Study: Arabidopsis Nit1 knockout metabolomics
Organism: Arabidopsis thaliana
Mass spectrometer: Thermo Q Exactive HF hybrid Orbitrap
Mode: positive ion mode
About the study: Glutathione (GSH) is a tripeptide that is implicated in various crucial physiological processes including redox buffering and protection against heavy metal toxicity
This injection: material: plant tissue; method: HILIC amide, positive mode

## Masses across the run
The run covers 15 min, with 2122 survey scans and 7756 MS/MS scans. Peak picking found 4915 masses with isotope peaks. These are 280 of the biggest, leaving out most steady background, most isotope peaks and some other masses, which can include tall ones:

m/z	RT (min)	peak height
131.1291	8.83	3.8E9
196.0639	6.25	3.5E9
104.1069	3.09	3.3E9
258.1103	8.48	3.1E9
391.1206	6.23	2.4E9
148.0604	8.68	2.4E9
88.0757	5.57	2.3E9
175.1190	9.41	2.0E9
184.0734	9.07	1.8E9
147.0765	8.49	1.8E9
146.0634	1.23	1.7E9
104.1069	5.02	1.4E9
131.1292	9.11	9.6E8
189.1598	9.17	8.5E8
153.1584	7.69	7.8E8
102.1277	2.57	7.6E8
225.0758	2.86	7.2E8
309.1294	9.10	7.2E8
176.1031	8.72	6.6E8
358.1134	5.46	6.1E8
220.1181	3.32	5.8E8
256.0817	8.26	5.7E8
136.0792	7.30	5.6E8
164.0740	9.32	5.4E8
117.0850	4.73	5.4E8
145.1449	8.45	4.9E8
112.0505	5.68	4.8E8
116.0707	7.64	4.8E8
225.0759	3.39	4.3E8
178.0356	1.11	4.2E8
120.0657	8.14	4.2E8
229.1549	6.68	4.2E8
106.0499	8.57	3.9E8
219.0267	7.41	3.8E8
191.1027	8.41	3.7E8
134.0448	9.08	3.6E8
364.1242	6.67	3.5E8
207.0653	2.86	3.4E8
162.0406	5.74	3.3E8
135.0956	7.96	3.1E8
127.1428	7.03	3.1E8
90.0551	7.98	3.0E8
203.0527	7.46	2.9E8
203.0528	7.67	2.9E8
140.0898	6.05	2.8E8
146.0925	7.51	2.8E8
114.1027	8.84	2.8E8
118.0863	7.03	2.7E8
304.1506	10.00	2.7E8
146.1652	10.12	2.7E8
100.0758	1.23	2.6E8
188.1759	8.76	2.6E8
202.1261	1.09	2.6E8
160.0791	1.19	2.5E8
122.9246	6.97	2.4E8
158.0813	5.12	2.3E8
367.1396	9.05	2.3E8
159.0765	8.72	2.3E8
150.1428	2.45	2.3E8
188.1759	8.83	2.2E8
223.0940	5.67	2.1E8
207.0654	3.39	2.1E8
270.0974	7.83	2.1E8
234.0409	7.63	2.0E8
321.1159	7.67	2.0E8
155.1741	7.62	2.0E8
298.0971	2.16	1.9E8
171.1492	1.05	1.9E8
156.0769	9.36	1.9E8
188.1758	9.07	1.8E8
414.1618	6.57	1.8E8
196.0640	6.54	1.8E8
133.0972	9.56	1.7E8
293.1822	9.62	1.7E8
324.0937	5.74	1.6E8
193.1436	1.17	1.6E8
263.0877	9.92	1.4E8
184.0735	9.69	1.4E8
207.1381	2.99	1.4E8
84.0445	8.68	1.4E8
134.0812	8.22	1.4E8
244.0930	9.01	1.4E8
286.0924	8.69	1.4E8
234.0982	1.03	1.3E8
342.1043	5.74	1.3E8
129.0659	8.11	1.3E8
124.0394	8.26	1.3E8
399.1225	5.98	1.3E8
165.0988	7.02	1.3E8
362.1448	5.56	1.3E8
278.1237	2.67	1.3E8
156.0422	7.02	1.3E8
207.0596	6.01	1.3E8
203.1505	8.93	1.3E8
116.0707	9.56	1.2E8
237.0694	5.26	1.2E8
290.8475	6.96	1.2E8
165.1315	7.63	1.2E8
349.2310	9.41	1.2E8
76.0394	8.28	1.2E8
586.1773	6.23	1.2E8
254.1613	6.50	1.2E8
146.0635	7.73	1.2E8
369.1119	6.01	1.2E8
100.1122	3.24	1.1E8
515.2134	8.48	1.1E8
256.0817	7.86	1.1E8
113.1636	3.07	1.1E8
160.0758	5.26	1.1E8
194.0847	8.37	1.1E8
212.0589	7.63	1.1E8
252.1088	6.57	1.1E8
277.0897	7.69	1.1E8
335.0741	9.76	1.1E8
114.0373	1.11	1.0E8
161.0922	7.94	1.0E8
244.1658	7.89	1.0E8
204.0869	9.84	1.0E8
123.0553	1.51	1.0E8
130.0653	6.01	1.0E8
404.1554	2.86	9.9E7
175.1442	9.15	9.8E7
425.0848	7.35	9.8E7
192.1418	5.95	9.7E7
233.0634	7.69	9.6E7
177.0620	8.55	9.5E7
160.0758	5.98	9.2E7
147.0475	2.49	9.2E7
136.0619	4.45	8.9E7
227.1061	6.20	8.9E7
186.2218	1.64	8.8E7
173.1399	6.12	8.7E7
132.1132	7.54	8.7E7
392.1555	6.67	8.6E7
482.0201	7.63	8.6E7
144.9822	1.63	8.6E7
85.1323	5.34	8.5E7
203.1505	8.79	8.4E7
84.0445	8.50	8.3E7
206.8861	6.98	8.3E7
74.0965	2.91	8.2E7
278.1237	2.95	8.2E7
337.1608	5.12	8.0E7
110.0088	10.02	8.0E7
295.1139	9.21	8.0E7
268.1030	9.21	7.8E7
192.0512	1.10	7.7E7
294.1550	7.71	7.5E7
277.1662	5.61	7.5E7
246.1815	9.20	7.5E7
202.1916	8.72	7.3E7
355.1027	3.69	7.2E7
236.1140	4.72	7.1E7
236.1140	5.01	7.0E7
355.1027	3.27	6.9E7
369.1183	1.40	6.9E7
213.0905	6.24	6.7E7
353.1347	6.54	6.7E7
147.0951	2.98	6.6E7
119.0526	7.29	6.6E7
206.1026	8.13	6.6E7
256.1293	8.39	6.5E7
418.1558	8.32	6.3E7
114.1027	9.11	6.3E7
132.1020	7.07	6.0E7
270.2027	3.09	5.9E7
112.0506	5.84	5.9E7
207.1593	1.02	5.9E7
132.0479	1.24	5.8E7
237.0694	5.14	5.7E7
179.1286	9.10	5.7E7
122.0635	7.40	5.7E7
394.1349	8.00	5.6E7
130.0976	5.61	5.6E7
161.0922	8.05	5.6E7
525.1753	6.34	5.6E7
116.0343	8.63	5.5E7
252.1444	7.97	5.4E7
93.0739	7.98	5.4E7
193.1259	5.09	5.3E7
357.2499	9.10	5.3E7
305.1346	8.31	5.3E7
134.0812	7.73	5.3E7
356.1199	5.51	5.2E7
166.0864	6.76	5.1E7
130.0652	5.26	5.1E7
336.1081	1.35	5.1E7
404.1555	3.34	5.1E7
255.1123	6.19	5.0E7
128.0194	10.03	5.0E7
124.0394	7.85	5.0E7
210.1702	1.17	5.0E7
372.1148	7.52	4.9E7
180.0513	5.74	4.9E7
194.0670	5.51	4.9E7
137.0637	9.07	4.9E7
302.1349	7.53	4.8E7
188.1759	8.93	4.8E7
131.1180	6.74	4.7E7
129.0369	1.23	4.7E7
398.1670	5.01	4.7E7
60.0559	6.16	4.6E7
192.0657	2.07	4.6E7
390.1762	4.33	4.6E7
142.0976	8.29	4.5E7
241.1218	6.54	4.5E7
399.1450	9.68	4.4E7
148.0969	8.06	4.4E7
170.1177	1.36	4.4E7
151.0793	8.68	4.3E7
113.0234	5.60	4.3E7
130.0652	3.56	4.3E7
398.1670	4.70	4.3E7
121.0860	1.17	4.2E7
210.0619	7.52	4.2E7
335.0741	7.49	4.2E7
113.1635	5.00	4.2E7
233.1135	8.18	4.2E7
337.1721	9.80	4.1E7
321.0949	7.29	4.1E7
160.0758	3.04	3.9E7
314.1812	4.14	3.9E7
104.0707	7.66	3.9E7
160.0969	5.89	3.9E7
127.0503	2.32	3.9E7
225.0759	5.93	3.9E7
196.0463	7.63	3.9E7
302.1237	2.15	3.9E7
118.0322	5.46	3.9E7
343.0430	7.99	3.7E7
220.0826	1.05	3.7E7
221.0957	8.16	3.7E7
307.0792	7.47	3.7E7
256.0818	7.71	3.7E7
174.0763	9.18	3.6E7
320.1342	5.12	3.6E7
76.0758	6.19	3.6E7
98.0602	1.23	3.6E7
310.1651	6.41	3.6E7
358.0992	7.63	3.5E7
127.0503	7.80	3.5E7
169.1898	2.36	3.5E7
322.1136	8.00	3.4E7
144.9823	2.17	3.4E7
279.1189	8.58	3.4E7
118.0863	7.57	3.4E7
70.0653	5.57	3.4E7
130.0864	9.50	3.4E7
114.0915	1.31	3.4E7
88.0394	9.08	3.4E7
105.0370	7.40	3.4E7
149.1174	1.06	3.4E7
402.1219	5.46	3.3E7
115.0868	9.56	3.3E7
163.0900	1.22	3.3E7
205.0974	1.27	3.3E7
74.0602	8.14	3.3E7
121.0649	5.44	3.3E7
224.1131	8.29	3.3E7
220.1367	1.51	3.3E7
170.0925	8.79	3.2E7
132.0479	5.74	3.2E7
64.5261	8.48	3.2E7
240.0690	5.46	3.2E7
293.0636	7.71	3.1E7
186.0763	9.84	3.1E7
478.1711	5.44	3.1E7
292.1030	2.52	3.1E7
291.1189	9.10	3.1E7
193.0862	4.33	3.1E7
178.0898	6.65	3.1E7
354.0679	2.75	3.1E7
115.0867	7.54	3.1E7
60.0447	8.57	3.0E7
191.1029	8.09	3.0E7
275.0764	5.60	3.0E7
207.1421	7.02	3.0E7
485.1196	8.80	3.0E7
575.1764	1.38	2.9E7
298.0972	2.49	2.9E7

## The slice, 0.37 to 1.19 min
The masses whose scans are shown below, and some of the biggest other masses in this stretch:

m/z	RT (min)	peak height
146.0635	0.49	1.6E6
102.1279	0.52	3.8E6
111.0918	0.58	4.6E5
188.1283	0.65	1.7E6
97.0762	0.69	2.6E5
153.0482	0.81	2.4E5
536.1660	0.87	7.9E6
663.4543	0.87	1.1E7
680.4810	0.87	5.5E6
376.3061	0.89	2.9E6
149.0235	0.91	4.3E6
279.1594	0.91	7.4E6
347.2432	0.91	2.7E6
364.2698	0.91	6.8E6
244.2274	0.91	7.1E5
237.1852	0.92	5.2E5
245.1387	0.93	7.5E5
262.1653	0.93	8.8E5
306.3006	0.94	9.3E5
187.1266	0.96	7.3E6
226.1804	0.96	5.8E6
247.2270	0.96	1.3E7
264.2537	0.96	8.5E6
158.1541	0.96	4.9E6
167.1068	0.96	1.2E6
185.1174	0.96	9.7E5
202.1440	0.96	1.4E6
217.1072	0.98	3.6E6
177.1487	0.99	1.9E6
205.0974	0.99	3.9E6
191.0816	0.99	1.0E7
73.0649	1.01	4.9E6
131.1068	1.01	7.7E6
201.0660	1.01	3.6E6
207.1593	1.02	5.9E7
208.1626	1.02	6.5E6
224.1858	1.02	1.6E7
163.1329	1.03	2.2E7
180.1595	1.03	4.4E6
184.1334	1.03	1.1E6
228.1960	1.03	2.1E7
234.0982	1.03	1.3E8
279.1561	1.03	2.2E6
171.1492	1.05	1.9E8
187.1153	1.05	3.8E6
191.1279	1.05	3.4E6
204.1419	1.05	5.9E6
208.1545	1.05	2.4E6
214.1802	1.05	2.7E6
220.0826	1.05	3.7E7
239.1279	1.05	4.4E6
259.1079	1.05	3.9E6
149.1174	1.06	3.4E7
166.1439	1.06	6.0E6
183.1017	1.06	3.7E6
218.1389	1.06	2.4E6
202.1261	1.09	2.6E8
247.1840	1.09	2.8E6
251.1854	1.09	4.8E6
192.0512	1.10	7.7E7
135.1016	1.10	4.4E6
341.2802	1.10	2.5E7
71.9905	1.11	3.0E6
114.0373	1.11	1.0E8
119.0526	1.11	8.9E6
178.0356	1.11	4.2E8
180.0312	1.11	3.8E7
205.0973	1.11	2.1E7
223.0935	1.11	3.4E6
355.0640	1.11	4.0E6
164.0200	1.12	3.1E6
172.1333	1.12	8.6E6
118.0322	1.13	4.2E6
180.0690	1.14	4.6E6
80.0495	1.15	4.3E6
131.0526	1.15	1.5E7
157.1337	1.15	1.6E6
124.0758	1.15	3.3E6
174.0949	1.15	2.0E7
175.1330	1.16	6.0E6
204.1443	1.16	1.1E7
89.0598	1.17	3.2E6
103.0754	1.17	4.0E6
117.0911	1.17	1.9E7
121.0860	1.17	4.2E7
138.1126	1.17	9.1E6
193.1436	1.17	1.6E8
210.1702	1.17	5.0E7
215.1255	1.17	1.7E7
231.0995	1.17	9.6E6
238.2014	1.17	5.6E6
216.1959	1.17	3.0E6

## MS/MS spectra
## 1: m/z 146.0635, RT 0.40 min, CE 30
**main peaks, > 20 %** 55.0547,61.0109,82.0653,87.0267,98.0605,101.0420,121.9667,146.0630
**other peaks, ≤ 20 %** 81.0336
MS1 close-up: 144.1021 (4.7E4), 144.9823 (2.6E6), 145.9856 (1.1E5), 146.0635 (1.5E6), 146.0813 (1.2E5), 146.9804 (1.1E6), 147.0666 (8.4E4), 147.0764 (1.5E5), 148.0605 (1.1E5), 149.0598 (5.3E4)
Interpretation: Composition C6H12NOS+; not identified further. (p = 1.00).
Peak formulas, by exact mass:
- 55.0547: C4H7+ loss of C2H5NOS
- 61.0109: C2H5S+ loss of C4H7NO
- 81.0336: C5H5O+
- 82.0653: C5H8N+ loss of CH4OS
- 87.0267: C4H7S+ loss of C2H5NO
- 98.0605: C5H8NO+ loss of CH4S
- 101.0420: C5H9S+ loss of CH3NO
- 146.0630: precursor

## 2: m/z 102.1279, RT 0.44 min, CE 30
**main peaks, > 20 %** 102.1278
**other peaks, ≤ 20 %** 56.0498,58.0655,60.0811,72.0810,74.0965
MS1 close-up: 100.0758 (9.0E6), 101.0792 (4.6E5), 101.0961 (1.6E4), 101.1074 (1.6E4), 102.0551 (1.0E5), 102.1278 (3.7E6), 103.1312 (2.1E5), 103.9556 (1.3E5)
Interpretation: Likely formula C6H15N ([M+H]+, ion C6H16N+). (p = 0.92). Likely class: Organonitrogen compounds.
Peak formulas, by exact mass:
- 58.0655: C3H8N+ loss of C3H8
- 72.0810: C4H10N+ loss of C2H6
- 74.0965: C4H12N+ loss of C2H4
- 102.1278: precursor
Structure candidates for C6H15N [M+H]+, most likely first:
- Triethylamine, CCN(CC)CC: 45%
- other: 55%

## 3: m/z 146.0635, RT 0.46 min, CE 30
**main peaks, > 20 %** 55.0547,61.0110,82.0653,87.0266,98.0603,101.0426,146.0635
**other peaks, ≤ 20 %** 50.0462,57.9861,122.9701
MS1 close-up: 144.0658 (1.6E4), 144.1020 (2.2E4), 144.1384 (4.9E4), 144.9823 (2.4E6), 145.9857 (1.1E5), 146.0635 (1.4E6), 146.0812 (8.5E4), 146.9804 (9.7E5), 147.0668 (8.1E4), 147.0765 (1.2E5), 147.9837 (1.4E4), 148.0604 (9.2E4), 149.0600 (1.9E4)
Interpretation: Composition C6H12NOS+; not identified further. (p = 0.93).
Peak formulas, by exact mass:
- 55.0547: C4H7+ loss of C2H5NOS
- 61.0110: C2H5S+ loss of C4H7NO
- 82.0653: C5H8N+ loss of CH4OS
- 87.0266: C4H7S+ loss of C2H5NO
- 98.0603: C5H8NO+ loss of CH4S
- 101.0426: C5H9S+ loss of CH3NO
- 146.0635: precursor

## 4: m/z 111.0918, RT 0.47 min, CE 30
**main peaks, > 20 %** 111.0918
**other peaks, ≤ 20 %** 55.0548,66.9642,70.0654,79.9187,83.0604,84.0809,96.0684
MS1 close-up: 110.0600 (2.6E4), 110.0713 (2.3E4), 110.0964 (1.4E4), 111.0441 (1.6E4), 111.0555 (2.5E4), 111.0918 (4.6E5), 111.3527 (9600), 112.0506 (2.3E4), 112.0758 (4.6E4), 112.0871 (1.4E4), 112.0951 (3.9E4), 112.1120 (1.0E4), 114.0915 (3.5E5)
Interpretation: Composition C6H11N2+; not identified further. (p = 1.00).
Peak formulas, by exact mass:
- 55.0548: C4H7+ loss of C2H4N2
- 70.0654: C4H8N+ loss of C2H3N
- 83.0604: C4H7N2+ loss of C2H4
- 84.0809: C5H10N+ loss of HCN
- 111.0918: precursor

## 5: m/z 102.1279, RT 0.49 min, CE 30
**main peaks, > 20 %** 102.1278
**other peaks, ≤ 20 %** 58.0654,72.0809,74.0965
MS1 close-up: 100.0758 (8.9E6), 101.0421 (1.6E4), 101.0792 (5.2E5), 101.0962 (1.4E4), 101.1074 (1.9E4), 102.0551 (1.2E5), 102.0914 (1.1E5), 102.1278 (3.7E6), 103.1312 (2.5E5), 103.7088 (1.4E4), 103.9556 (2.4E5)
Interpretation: Likely formula C6H15N ([M+H]+, ion C6H16N+). (p = 0.92). Likely class: Organonitrogen compounds.
Peak formulas, by exact mass:
- 58.0654: C3H8N+ loss of C3H8
- 72.0809: C4H10N+ loss of C2H6
- 74.0965: C4H12N+ loss of C2H4
- 102.1278: precursor
Structure candidates for C6H15N [M+H]+, most likely first:
- Triethylamine, CCN(CC)CC: 45%
- other: 55%

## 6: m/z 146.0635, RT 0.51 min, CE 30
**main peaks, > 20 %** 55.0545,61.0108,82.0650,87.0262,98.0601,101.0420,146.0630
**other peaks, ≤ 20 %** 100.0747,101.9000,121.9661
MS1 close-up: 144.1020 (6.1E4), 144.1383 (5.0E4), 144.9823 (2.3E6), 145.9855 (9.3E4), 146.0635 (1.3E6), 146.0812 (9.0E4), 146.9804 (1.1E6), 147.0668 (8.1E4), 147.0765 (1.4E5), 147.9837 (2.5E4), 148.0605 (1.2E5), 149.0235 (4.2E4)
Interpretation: Composition C6H12NOS+; not identified further. (p = 0.93).
Peak formulas, by exact mass:
- 55.0545: C4H7+ loss of C2H5NOS
- 61.0108: C2H5S+ loss of C4H7NO
- 82.0650: C5H8N+ loss of CH4OS
- 87.0262: C4H7S+ loss of C2H5NO
- 98.0601: C5H8NO+ loss of CH4S
- 101.0420: C5H9S+ loss of CH3NO
- 146.0630: precursor

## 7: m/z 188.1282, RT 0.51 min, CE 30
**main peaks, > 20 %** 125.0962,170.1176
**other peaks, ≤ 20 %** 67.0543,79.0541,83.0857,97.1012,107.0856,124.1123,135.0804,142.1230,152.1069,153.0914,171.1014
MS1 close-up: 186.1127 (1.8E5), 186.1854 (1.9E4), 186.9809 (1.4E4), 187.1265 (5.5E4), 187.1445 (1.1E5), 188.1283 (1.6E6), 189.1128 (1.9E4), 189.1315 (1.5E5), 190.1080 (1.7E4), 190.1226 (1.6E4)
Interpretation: Likely formula C9H17NO3 ([M+H]+, ion C9H18NO3+). (p = 0.98). Likely class: Fatty Acyls.
Peak formulas, by exact mass:
- 83.0857: C6H11+
- 97.1012: C7H13+ loss of C2H5NO3
- 107.0856: C8H11+
- 124.1123: C8H14N+ loss of CH2O2 + H2O
- 125.0962: C8H13O+ loss of CH5NO2
- 135.0804: C9H11O+ loss of 2 H2O + NH3
- 142.1230: C8H16NO+ loss of CH2O2
- 152.1069: C9H14NO+ loss of 2 H2O
- 153.0914: C9H13O2+ loss of H2O + NH3
- 170.1176: C9H16NO2+ loss of H2O
Structure candidates for C9H17NO3 [M+H]+, most likely first:
- 9-amino-9-oxononanoic acid, NC(=O)CCCCCCCC(=O)O: 35%
- 8-amino-7-oxononanoic acid, CC(N)C(=O)CCCCCC(=O)O: 7%
- 8-amino-2-methyl-8-oxooctanoic acid, CC(CCCCCC(N)=O)C(=O)O: 5%
- other: 53%

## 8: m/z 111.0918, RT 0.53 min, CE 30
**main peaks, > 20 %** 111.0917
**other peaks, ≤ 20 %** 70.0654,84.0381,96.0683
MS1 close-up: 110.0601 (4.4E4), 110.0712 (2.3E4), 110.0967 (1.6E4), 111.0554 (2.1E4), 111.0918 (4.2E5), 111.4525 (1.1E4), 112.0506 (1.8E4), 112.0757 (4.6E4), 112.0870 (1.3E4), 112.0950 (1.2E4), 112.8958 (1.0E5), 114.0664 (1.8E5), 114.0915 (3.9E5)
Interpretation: Composition C6H11N2+; not identified further. (p = 0.99).
Peak formulas, by exact mass:
- 70.0654: C4H8N+ loss of C2H3N
- 111.0917: precursor

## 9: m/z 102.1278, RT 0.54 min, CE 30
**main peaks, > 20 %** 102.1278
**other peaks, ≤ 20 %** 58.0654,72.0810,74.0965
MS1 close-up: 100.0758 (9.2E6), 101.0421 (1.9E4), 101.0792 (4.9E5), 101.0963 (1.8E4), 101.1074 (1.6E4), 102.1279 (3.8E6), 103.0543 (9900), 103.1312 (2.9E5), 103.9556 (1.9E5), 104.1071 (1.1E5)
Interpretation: Likely formula C6H15N ([M+H]+, ion C6H16N+). (p = 0.92). Likely class: Organonitrogen compounds.
Peak formulas, by exact mass:
- 58.0654: C3H8N+ loss of C3H8
- 72.0810: C4H10N+ loss of C2H6
- 74.0965: C4H12N+ loss of C2H4
- 102.1278: precursor
Structure candidates for C6H15N [M+H]+, most likely first:
- Triethylamine, CCN(CC)CC: 45%
- other: 55%

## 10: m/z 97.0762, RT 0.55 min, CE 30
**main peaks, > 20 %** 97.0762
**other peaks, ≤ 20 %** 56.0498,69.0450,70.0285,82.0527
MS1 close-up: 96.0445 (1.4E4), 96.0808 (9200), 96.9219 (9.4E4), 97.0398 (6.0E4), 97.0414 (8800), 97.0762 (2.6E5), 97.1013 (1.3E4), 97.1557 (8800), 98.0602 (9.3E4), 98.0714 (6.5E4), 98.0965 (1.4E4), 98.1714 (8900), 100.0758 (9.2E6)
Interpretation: Composition C5H9N2+; not identified further. (p = 1.00).
Peak formulas, by exact mass:
- 56.0498: C3H6N+ loss of C2H3N
- 69.0450: C3H5N2+ loss of C2H4
- 97.0762: precursor

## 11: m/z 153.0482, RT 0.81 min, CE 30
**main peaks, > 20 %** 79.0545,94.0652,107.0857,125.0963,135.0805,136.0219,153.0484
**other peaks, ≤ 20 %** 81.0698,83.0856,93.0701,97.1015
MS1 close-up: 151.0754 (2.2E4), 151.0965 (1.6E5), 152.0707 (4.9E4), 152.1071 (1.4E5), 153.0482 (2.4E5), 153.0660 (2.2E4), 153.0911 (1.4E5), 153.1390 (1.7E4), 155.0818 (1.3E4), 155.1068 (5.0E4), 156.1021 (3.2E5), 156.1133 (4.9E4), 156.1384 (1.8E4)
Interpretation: Tentatively 1-Phenyl-2-thiourea, NC(=S)Nc1ccccc1 (C7H8N2S, [M+H]+). (p = 0.69). Likely class: Benzene and substituted derivatives.
Peak formulas, by exact mass:
- 79.0545: C6H7+ loss of CH2N2S
- 81.0698: C6H9+ loss of CN2S
- 93.0701: C7H9+ loss of N2S
- 94.0652: C6H8N+ loss of CHNS
- 136.0219: C7H6NS+ loss of NH3
- 153.0484: precursor
Structure candidates for C7H8N2S [M+H]+, most likely first:
- 1-Phenyl-2-thiourea, NC(=S)Nc1ccccc1: 69%
- other: 31%

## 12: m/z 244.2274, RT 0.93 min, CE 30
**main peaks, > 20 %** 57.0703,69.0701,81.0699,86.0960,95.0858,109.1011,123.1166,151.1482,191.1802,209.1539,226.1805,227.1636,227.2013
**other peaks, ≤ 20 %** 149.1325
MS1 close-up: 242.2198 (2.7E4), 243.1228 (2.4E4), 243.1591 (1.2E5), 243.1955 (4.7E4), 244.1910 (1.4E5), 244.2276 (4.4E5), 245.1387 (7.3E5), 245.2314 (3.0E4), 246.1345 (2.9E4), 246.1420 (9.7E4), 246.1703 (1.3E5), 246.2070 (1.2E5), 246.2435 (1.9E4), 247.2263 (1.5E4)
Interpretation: Composition C14H30NO2+; not identified further. Another ion of the same compound would help confirm this. (p = 0.98).
Peak formulas, by exact mass:
- 57.0703: C4H9+
- 69.0701: C5H9+
- 81.0699: C6H9+
- 95.0858: C7H11+
- 109.1011: C8H13+
- 123.1166: C9H15+
- 149.1325: C11H17+
- 151.1482: C11H19+
- 191.1802: C14H23+ loss of 2 H2O + NH3
- 227.2013: C14H27O2+ loss of NH3

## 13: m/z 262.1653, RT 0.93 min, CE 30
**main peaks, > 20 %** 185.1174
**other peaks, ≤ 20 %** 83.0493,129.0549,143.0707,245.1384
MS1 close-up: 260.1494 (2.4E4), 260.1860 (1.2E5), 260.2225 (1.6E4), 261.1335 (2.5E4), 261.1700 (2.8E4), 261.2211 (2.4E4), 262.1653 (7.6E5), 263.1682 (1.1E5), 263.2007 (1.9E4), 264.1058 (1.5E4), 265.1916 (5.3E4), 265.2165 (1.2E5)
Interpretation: Composition C12H24NO5+; not identified further. (p = 0.99).
Peak formulas, by exact mass:
- 83.0493: C5H7O+
- 129.0549: C6H9O3+
- 143.0707: C7H11O3+
- 185.1174: C10H17O3+ loss of C2H7NO2
- 245.1384: C12H21O5+ loss of NH3

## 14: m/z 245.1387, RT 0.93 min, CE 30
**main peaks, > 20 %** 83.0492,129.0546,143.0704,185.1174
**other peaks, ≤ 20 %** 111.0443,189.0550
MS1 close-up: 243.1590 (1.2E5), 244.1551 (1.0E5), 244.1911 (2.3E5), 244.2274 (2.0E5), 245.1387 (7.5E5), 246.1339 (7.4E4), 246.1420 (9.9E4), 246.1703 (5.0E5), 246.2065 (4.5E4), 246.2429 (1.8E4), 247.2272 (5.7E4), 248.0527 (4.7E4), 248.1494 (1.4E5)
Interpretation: Comes out with scan 13, which has this ion among its fragments, so it may be a piece broken off in the ion source. From this scan alone: Likely formula C12H20O5 ([M+H]+, ion C12H21O5+). (p = 0.94).
Peak formulas, by exact mass:
- 83.0492: C5H7O+
- 111.0443: C6H7O2+
- 129.0546: C6H9O3+
- 143.0704: C7H11O3+
- 185.1174: C10H17O3+ loss of C2H4O2

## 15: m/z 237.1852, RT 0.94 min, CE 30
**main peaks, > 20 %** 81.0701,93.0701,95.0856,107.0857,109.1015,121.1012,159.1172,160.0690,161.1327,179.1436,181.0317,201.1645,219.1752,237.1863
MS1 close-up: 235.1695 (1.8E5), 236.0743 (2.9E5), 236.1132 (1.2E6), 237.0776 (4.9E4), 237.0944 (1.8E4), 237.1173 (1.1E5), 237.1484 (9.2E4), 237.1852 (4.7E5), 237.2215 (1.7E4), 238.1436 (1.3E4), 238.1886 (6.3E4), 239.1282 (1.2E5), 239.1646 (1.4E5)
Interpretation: Likely formula C15H24O2 ([M+H]+, ion C15H25O2+). (p = 0.87).
Peak formulas, by exact mass:
- 81.0701: C6H9+
- 93.0701: C7H9+
- 95.0856: C7H11+
- 107.0857: C8H11+
- 109.1015: C8H13+
- 121.1012: C9H13+
- 159.1172: C12H15+
- 161.1327: C12H17+ loss of C3H8O2
- 179.1436: C12H19O+ loss of C3H6O
- 201.1645: C15H21+ loss of 2 H2O
- 219.1752: C15H23O+ loss of H2O
- 237.1863: precursor

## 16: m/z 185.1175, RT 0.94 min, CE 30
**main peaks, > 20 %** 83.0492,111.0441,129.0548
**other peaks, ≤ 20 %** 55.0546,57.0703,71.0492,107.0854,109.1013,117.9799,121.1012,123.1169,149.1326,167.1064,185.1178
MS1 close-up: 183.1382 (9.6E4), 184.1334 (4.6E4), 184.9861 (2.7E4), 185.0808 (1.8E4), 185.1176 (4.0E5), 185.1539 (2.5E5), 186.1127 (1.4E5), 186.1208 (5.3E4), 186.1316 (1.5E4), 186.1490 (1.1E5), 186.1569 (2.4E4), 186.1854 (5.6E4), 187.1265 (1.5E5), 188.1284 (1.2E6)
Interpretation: Composition C10H17O3+; not identified further. (p = 1.00).
Peak formulas, by exact mass:
- 57.0703: C4H9+
- 83.0492: C5H7O+
- 107.0854: C8H11+ loss of C2H6O3
- 109.1013: C8H13+ loss of C2H4O3
- 111.0441: C6H7O2+ loss of C4H10O
- 121.1012: C9H13+ loss of CH2O2 + H2O
- 123.1169: C9H15+ loss of CH2O3
- 129.0548: C6H9O3+ loss of C4H8
- 185.1178: precursor

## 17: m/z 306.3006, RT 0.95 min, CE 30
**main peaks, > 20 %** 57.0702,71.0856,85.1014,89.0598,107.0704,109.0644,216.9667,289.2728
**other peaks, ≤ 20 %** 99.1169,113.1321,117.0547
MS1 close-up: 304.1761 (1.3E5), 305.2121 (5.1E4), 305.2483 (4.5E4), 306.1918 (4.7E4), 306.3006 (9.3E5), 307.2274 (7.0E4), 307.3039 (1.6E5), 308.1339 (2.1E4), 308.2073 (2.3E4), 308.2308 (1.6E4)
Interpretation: Likely formula C17H36O3 ([M+NH4]+, ion C17H40NO3+). (p = 0.96). Likely class: Organooxygen compounds.
Peak formulas, by exact mass:
- 57.0702: C4H9+
- 71.0856: C5H11+
- 85.1014: C6H13+
- 99.1169: C7H15+
- 107.0704: C4H11O3+
- 113.1321: C8H17+
Structure candidates for C17H36O3 [M+NH4]+, most likely first:
- 2-(2-tridecoxyethoxy)ethanol, CCCCCCCCCCCCCOCCOCCO: 16%
- other: 84%

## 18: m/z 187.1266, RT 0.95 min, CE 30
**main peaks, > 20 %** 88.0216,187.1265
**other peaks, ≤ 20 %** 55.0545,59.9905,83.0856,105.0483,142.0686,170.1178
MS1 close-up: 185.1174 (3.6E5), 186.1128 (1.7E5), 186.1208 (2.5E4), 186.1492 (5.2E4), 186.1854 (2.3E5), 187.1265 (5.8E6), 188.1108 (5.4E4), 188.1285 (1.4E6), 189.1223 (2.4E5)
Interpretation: Likely 3-cyclohexyl-1,1-dimethylthiourea, CN(C)C(=S)NC1CCCCC1 (C9H18N2S, [M+H]+). (p = 0.75).
Peak formulas, by exact mass:
- 83.0856: C6H11+ (piece *C1CCCCC1)
- 88.0216: C3H6NS+ loss of C6H13N
- 105.0483: C3H9N2S+ loss of C6H10
- 142.0686: C7H12NS+ loss of C2H7N
- 187.1265: precursor
Structure candidates for C9H18N2S [M+H]+, most likely first:
- 3-cyclohexyl-1,1-dimethylthiourea, CN(C)C(=S)NC1CCCCC1: 75%
- other: 25%

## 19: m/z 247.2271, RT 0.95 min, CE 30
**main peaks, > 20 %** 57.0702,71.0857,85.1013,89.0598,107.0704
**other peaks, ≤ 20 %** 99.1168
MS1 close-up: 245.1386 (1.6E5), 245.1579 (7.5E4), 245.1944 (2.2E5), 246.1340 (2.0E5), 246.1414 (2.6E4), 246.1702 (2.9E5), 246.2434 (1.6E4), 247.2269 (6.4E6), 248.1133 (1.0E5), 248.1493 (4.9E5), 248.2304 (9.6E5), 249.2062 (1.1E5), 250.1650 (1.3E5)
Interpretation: Composition C14H31O3+; not identified further. (p = 1.00). Likely class: Organooxygen compounds.
Peak formulas, by exact mass:
- 57.0702: C4H9+
- 71.0857: C5H11+
- 85.1013: C6H13+
- 107.0704: C4H11O3+

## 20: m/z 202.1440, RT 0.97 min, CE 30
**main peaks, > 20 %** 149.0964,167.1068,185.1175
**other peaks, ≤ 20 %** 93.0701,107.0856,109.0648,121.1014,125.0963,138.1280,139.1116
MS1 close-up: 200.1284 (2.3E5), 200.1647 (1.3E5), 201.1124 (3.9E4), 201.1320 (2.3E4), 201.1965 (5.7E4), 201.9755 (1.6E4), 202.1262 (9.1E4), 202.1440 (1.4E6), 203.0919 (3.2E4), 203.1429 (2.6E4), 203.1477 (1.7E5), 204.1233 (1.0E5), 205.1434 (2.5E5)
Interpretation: Appears at about the same time as scan 16, and together they fit one molecule, C10H16O3, as [M+H]+ there and [M+NH4]+ here. That would make the ion C10H20NO3+.
Peak formulas, by exact mass:
- 107.0856: C8H11+
- 109.0648: C7H9O+
- 125.0963: C8H13O+ loss of C2H7NO2
- 139.1116: C9H15O+ loss of CH5NO2
- 149.0964: C10H13O+ loss of 2 H2O + NH3
- 167.1068: C10H15O2+ loss of H2O + NH3
- 185.1175: C10H17O3+ loss of NH3

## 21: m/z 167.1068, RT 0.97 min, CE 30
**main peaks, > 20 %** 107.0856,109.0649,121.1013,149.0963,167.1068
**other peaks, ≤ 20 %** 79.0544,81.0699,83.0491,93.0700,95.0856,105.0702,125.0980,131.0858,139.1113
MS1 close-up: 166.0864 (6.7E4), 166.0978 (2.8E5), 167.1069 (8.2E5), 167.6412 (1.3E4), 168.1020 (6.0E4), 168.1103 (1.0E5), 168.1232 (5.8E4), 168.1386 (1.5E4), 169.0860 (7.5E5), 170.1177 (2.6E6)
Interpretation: Elutes with scan 20, and together they fit one molecule, C10H16O3, as [M+NH4]+ there and [M+H-H2O]+ here. The ion is then C10H15O2+.
Peak formulas, by exact mass:
- 79.0544: C6H7+ loss of C4H8O2
- 81.0699: C6H9+ loss of C4H6O2
- 93.0700: C7H9+ loss of C3H6O2
- 95.0856: C7H11+ loss of C3H4O2
- 105.0702: C8H9+ loss of C2H6O2
- 107.0856: C8H11+ loss of C2H4O2
- 109.0649: C7H9O+ loss of C3H6O
- 121.1013: C9H13+ loss of CH2O2
- 131.0858: C10H11+ loss of 2 H2O
- 139.1113: C9H15O+ loss of CO
- 149.0963: C10H13O+ loss of H2O
- 167.1068: precursor

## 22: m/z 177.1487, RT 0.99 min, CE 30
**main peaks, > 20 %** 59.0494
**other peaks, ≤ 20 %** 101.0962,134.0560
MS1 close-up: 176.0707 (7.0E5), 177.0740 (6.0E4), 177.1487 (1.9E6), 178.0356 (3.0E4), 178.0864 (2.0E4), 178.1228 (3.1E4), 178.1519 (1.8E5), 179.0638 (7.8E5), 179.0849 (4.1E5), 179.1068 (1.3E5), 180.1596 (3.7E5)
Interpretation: Likely formula C9H20O3 ([M+H]+, ion C9H21O3+). (p = 0.98). Likely class: Organooxygen compounds.
Peak formulas, by exact mass:
- 59.0494: C3H7O+

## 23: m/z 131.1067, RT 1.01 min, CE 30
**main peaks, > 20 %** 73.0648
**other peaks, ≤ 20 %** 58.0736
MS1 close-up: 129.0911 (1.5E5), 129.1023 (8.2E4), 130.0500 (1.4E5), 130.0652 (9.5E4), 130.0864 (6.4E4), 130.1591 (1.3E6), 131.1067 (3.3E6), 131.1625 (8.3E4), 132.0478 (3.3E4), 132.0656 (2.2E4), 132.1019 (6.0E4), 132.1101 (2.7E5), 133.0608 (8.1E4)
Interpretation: Composition C7H15O2+; not identified further. (p = 1.00).
Peak formulas, by exact mass:
- 73.0648: C4H9O+ loss of C3H6O
Structure candidates for C7H14O2 [M+H]+, most likely first:
- 4-methoxy-4-methylpentan-2-one, COC(C)(C)CC(C)=O: 11%
- other: 89%

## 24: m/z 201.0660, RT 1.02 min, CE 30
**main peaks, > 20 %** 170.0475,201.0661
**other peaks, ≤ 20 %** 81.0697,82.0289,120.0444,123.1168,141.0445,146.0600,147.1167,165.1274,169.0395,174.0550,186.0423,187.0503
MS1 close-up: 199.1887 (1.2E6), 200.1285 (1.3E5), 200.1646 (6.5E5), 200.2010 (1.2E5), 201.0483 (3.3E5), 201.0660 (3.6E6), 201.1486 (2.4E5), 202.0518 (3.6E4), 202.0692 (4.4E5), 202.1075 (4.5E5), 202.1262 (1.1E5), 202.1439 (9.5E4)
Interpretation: Composition C11H9N2O2+; not identified further. (p = 0.98).
Peak formulas, by exact mass:
- 82.0289: C4H4NO+
- 170.0475: C10H6N2O+•
- 174.0550: C10H8NO2+ loss of HCN
- 187.0503: C10H7N2O2+ loss of CH2
- 201.0661: precursor

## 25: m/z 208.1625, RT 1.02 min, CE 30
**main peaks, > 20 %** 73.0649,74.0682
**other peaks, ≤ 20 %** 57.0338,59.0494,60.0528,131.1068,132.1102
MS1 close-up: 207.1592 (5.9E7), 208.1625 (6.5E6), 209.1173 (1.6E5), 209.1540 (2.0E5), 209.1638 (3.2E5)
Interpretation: Likely formula C10H22O4 ([M+H]+, ion C10H23O4+). (p = 0.93) Likely class: Organooxygen compounds. What was isolated is the M+1 isotope of that ion.

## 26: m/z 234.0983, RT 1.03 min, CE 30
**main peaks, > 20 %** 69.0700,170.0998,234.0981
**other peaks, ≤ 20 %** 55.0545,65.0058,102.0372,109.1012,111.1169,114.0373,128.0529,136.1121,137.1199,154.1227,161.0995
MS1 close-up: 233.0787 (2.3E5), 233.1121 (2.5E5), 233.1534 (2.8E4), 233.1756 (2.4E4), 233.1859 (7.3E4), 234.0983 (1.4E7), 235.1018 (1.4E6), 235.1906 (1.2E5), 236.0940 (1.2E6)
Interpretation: Composition C10H20NOS2+; not identified further. (p = 1.00).
Peak formulas, by exact mass:
- 55.0545: C4H7+
- 65.0058: CH5OS+
- 69.0700: C5H9+
- 102.0372: C4H8NS+
- 109.1012: C8H13+
- 111.1169: C8H15+
- 114.0373: C5H8NS+
- 128.0529: C6H10NS+
- 136.1121: C9H14N+
- 154.1227: C9H16NO+ loss of CH4S2
- 161.0995: C8H17OS+ loss of C2H3NS
- 170.0998: C9H16NS+ loss of CH4OS
- 234.0981: precursor

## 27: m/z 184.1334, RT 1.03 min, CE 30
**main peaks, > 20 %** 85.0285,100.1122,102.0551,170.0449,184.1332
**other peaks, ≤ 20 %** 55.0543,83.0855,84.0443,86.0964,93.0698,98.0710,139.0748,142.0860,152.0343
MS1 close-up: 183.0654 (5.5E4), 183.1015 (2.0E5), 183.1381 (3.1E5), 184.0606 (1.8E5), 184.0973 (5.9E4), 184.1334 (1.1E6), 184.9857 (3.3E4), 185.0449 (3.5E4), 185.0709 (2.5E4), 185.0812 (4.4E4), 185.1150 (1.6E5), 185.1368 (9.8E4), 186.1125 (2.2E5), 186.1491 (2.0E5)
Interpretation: Likely formula C10H17NO2 ([M+H]+, ion C10H18NO2+). (p = 0.93).
Peak formulas, by exact mass:
- 83.0855: C6H11+
- 84.0443: C4H6NO+
- 85.0285: C4H5O2+ loss of C6H13N
- 100.1122: C6H14N+ loss of C4H4O2
- 102.0551: C4H8NO2+ loss of C6H10
- 139.0748: C8H11O2+ loss of C2H7N
- 184.1332: precursor
Structure candidates for C10H17NO2 [M+H]+, most likely first:
- N-cyclohexyl-3-oxobutanamide, CC(=O)CC(=O)NC1CCCCC1: 8%
- 4-(cyclohexylamino)but-2-enoic acid, O=C(O)C=CCNC1CCCCC1: 6%
- other: 86%

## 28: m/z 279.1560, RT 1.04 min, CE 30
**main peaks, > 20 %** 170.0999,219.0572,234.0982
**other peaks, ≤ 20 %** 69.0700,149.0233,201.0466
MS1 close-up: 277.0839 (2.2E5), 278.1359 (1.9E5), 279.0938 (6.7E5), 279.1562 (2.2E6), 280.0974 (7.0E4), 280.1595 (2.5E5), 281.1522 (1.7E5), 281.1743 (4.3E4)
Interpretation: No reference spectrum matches. No confident formula. Mass differences fit C2H7N to 234.0982. Fragments with one fitting formula: 69.0700 C5H9+.

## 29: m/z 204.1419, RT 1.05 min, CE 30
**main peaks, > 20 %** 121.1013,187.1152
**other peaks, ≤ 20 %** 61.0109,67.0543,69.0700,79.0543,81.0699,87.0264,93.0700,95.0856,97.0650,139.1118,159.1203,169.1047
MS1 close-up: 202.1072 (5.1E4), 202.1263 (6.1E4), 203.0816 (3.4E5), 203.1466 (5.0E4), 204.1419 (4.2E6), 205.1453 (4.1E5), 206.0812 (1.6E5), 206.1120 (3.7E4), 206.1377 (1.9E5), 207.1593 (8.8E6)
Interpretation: Composition C10H22NOS+; not identified further. (p = 1.00).
Peak formulas, by exact mass:
- 61.0109: C2H5S+
- 69.0700: C5H9+
- 79.0543: C6H7+
- 93.0700: C7H9+
- 95.0856: C7H11+
- 121.1013: C9H13+
- 139.1118: C9H15O+
- 159.1203: C9H19S+ loss of CH3NO
- 169.1047: C10H17S+ loss of H2O + NH3
- 187.1152: C10H19OS+ loss of NH3

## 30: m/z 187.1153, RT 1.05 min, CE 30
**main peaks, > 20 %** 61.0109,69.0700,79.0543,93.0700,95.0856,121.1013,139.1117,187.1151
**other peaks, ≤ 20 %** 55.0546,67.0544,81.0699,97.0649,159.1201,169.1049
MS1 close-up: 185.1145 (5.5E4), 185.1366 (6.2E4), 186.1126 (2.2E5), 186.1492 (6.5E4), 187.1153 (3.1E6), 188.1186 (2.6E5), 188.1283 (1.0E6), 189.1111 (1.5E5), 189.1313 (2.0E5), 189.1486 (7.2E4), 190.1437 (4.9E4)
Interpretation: Comes out with scan 29, whose fragments include this mass, so it may be a piece formed before the scan. Without that clue: Composition C10H19OS+; not identified further. (p = 1.00).
Peak formulas, by exact mass:
- 55.0546: C4H7+
- 61.0109: C2H5S+
- 67.0544: C5H7+
- 69.0700: C5H9+
- 79.0543: C6H7+
- 81.0699: C6H9+
- 93.0700: C7H9+
- 95.0856: C7H11+ loss of C3H8OS
- 97.0649: C6H9O+ loss of C4H10S
- 121.1013: C9H13+
- 139.1117: C9H15O+ loss of CH4S
- 159.1201: C9H19S+ loss of CO
- 169.1049: C10H17S+ loss of H2O
- 187.1151: precursor

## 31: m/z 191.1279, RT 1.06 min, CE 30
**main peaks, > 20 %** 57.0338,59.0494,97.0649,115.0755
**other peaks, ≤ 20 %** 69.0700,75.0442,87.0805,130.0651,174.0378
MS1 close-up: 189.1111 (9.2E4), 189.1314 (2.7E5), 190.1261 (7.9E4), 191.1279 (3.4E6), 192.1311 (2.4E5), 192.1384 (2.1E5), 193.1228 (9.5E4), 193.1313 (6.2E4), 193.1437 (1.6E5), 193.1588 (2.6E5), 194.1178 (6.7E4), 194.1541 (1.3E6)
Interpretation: Likely formula C9H18O4 ([M+H]+, ion C9H19O4+). (p = 0.82).
Peak formulas, by exact mass:
- 57.0338: C3H5O+
- 59.0494: C3H7O+
- 69.0700: C5H9+
- 75.0442: C3H7O2+
- 87.0805: C5H11O+
- 97.0649: C6H9O+
- 115.0755: C6H11O2+ loss of C3H8O2

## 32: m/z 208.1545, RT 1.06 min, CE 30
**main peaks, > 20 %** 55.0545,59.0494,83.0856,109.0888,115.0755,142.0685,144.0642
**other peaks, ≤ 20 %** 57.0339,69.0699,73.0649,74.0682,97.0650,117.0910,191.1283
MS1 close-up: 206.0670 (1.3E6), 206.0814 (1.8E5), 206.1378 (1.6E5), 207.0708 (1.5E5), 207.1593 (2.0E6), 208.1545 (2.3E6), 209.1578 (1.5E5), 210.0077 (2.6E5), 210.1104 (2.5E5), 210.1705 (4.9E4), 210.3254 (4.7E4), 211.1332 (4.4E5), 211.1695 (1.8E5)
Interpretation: Elutes with scan 31, and together they fit one molecule, C9H18O4, as [M+H]+ there and [M+NH4]+ here. The ion is then C9H22NO4+.
Peak formulas, by exact mass:
- 55.0545: C4H7+
- 57.0339: C3H5O+
- 59.0494: C3H7O+
- 69.0699: C5H9+
- 73.0649: C4H9O+
- 83.0856: C6H11+
- 97.0650: C6H9O+
- 115.0755: C6H11O2+
- 117.0910: C6H13O2+ loss of C3H9NO2
- 191.1283: C9H19O4+ loss of NH3

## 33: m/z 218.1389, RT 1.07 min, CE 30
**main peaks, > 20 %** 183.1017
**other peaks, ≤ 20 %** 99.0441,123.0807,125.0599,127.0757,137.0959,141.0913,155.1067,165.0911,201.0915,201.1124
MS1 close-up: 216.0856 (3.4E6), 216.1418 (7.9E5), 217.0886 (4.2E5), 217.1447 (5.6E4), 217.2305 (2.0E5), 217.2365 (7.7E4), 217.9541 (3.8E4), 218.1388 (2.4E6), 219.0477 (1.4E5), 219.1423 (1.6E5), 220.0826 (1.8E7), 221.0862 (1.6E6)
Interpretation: Composition C10H20NO4+; not identified further. (p = 1.00).
Peak formulas, by exact mass:
- 99.0441: C5H7O2+
- 123.0807: C8H11O+
- 127.0757: C7H11O2+ loss of C3H9NO2
- 155.1067: C9H15O2+ loss of CH5NO2
- 165.0911: C10H13O2+ loss of 2 H2O + NH3
- 183.1017: C10H15O3+ loss of H2O + NH3

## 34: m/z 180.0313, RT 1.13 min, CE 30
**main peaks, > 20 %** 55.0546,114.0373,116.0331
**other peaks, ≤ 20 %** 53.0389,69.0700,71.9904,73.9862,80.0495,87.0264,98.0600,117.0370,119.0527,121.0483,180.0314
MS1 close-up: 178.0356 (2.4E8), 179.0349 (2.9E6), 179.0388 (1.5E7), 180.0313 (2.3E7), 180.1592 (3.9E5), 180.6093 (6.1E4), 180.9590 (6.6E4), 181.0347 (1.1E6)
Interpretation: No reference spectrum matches. No confident formula. Fragments with one fitting formula: 55.0546 C4H7+.

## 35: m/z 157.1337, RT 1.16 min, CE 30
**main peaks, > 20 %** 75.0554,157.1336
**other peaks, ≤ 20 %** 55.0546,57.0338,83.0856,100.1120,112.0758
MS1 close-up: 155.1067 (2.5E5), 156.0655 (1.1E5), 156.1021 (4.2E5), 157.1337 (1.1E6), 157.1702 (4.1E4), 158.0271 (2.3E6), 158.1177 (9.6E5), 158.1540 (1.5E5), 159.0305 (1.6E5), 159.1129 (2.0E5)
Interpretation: Tentatively 1-cyclohexyl-3-methylurea, CNC(=O)NC1CCCCC1 (C8H16N2O, [M+H]+). (p = 0.61).
Peak formulas, by exact mass:
- 55.0546: C4H7+
- 57.0338: C3H5O+
- 75.0554: C2H7N2O+ loss of C6H10
- 83.0856: C6H11+ loss of C2H6N2O
- 100.1120: C6H14N+ loss of C2H3NO
- 157.1336: precursor
Structure candidates for C8H16N2O [M+H]+, most likely first:
- 1-cyclohexyl-3-methylurea, CNC(=O)NC1CCCCC1: 61%
- other: 39%

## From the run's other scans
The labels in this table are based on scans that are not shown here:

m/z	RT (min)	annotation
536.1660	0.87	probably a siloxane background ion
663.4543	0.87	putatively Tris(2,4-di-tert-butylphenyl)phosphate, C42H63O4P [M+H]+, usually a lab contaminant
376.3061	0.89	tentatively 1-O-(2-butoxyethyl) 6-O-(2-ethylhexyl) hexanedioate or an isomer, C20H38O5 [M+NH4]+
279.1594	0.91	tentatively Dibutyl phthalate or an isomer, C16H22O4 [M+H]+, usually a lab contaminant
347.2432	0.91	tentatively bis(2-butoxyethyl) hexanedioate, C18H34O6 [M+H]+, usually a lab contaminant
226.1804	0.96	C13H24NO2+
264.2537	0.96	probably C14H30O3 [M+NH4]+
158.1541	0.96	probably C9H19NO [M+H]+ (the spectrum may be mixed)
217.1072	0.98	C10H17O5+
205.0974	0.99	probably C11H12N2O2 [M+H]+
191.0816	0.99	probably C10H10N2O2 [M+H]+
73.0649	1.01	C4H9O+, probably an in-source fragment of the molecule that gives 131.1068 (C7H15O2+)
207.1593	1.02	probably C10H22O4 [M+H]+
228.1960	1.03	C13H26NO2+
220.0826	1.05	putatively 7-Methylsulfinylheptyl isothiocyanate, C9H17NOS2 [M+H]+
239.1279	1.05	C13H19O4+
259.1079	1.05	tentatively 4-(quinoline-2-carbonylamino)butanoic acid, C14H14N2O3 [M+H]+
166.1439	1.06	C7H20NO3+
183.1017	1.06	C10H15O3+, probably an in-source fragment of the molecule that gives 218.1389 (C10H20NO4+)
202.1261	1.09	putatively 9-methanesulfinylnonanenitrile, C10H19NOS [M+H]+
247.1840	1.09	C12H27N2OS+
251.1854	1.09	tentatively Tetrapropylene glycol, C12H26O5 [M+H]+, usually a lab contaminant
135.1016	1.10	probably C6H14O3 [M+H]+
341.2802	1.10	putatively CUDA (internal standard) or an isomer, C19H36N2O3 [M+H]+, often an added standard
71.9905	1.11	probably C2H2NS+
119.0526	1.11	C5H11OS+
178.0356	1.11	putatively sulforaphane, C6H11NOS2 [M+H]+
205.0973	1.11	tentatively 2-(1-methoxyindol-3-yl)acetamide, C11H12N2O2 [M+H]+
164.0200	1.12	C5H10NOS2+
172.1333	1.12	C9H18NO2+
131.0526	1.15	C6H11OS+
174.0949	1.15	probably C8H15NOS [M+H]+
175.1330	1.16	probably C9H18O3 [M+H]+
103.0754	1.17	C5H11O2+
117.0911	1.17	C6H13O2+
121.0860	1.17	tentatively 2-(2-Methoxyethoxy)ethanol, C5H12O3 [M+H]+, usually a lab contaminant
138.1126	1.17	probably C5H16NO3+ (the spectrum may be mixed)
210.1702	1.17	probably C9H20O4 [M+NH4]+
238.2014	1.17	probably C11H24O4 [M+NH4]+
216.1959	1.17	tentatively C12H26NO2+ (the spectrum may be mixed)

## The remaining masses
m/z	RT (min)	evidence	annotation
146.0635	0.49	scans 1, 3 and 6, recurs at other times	C6H12NOS+ (perhaps background, or a peak's tail)
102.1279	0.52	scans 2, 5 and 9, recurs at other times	probably C6H15N [M+H]+ (perhaps background, or a peak's tail)
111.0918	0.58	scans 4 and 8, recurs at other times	C6H11N2+ (perhaps background, or a peak's tail)
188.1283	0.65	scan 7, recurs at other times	probably C9H17NO3 [M+H]+ (perhaps background, or a peak's tail)
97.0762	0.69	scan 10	C5H9N2+
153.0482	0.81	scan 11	tentatively 1-Phenyl-2-thiourea, C7H8N2S [M+H]+
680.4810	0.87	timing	probably [M+NH4]+ of the molecule that gives 663.4543 (putatively Tris(2,4-di-tert-butylphenyl)phosphate), usually a lab contaminant
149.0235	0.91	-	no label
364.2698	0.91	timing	probably [M+NH4]+ of the molecule that gives 347.2432 (tentatively bis(2-butoxyethyl) hexanedioate), usually a lab contaminant
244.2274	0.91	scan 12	probably C14H30NO2+
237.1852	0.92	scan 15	probably C15H24O2 [M+H]+
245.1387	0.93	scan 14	probably C12H20O5 [M+H]+
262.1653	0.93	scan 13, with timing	probably [M+NH4]+ of the molecule that gives 245.1387 (C12H20O5)
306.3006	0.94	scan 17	probably C17H36O3 [M+NH4]+
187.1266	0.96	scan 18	likely 3-cyclohexyl-1,1-dimethylthiourea, C9H18N2S [M+H]+
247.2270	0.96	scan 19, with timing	probably [M+H]+ of the molecule that gives 264.2537 (C14H30O3)
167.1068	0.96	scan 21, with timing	probably [M+H-H2O]+ of the molecule that gives 202.1440 (C10H16O3)
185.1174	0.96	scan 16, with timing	probably [M+H]+ of the molecule that gives 202.1440 (C10H16O3)
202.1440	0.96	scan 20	probably C10H16O3 [M+NH4]+
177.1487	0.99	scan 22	probably C9H20O3 [M+H]+
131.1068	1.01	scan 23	C7H15O2+
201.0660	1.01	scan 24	C11H9N2O2+
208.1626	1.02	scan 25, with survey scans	probably an isotope peak of 207.1593
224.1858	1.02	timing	probably [M+NH4]+ of the molecule that gives 207.1593 (C10H22O4)
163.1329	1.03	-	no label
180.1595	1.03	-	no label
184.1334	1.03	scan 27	probably C10H17NO2 [M+H]+
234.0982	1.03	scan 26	C10H20NOS2+
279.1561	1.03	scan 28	no label
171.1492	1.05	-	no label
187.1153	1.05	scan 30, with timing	C10H19OS+, probably an in-source fragment of the molecule that gives 204.1419 (C10H22NOS+)
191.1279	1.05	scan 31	probably C9H18O4 [M+H]+
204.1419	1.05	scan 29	C10H22NOS+
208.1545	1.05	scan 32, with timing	probably [M+NH4]+ of the molecule that gives 191.1279 (C9H18O4)
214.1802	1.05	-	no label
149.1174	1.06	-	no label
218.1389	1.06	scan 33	C10H20NO4+
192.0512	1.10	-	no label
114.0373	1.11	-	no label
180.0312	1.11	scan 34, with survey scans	probably an isotope peak of 178.0356
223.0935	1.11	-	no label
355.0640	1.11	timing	probably [2M+H]+ of the molecule that gives 178.0356 (putatively sulforaphane)
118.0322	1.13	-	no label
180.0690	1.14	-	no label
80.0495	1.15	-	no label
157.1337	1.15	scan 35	tentatively 1-cyclohexyl-3-methylurea, C8H16N2O [M+H]+, usually a lab contaminant
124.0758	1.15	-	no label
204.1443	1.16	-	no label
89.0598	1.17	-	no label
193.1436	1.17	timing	probably [M+H]+ of the molecule that gives 210.1702 (C9H20O4)
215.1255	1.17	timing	probably [M+Na]+ of the molecule that gives 210.1702 (C9H20O4)
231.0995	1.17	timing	probably [M+K]+ of the molecule that gives 210.1702 (C9H20O4)

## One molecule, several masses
- At 0.87 min, 2 masses probably come from one molecule, putatively Tris(2,4-di-tert-butylphenyl)phosphate (C42H63O4P), usually a lab contaminant: 663.4543 [M+H]+ and 680.4810 [M+NH4]+.
- At 0.91 min, 2 masses probably come from one molecule, tentatively bis(2-butoxyethyl) hexanedioate (C18H34O6), usually a lab contaminant: 347.2432 [M+H]+ and 364.2698 [M+NH4]+.
- At 0.93 min, 2 masses probably come from one molecule, C12H20O5: 245.1387 [M+H]+ and 262.1653 [M+NH4]+.
- At 0.96 min, 2 masses probably come from one molecule, C14H30O3: 264.2537 [M+NH4]+ and 247.2270 [M+H]+.
- At 0.96 min, 3 masses probably come from one molecule, C10H16O3: 202.1440 [M+NH4]+, 185.1174 [M+H]+ and 167.1068 [M+H-H2O]+.
- At 1.02 min, 2 masses probably come from one molecule, C10H22O4: 207.1593 [M+H]+ and 224.1858 [M+NH4]+.
- At 1.05 min, 2 masses probably come from one molecule, C9H18O4: 191.1279 [M+H]+ and 208.1545 [M+NH4]+.
- At 1.11 min, 2 masses probably come from one molecule, putatively sulforaphane (C6H11NOS2): 178.0356 [M+H]+ and 355.0640 [2M+H]+.
- At 1.17 min, 4 masses probably come from one molecule, C9H20O4: 210.1702 [M+NH4]+, 193.1436 [M+H]+, 215.1255 [M+Na]+ and 231.0995 [M+K]+.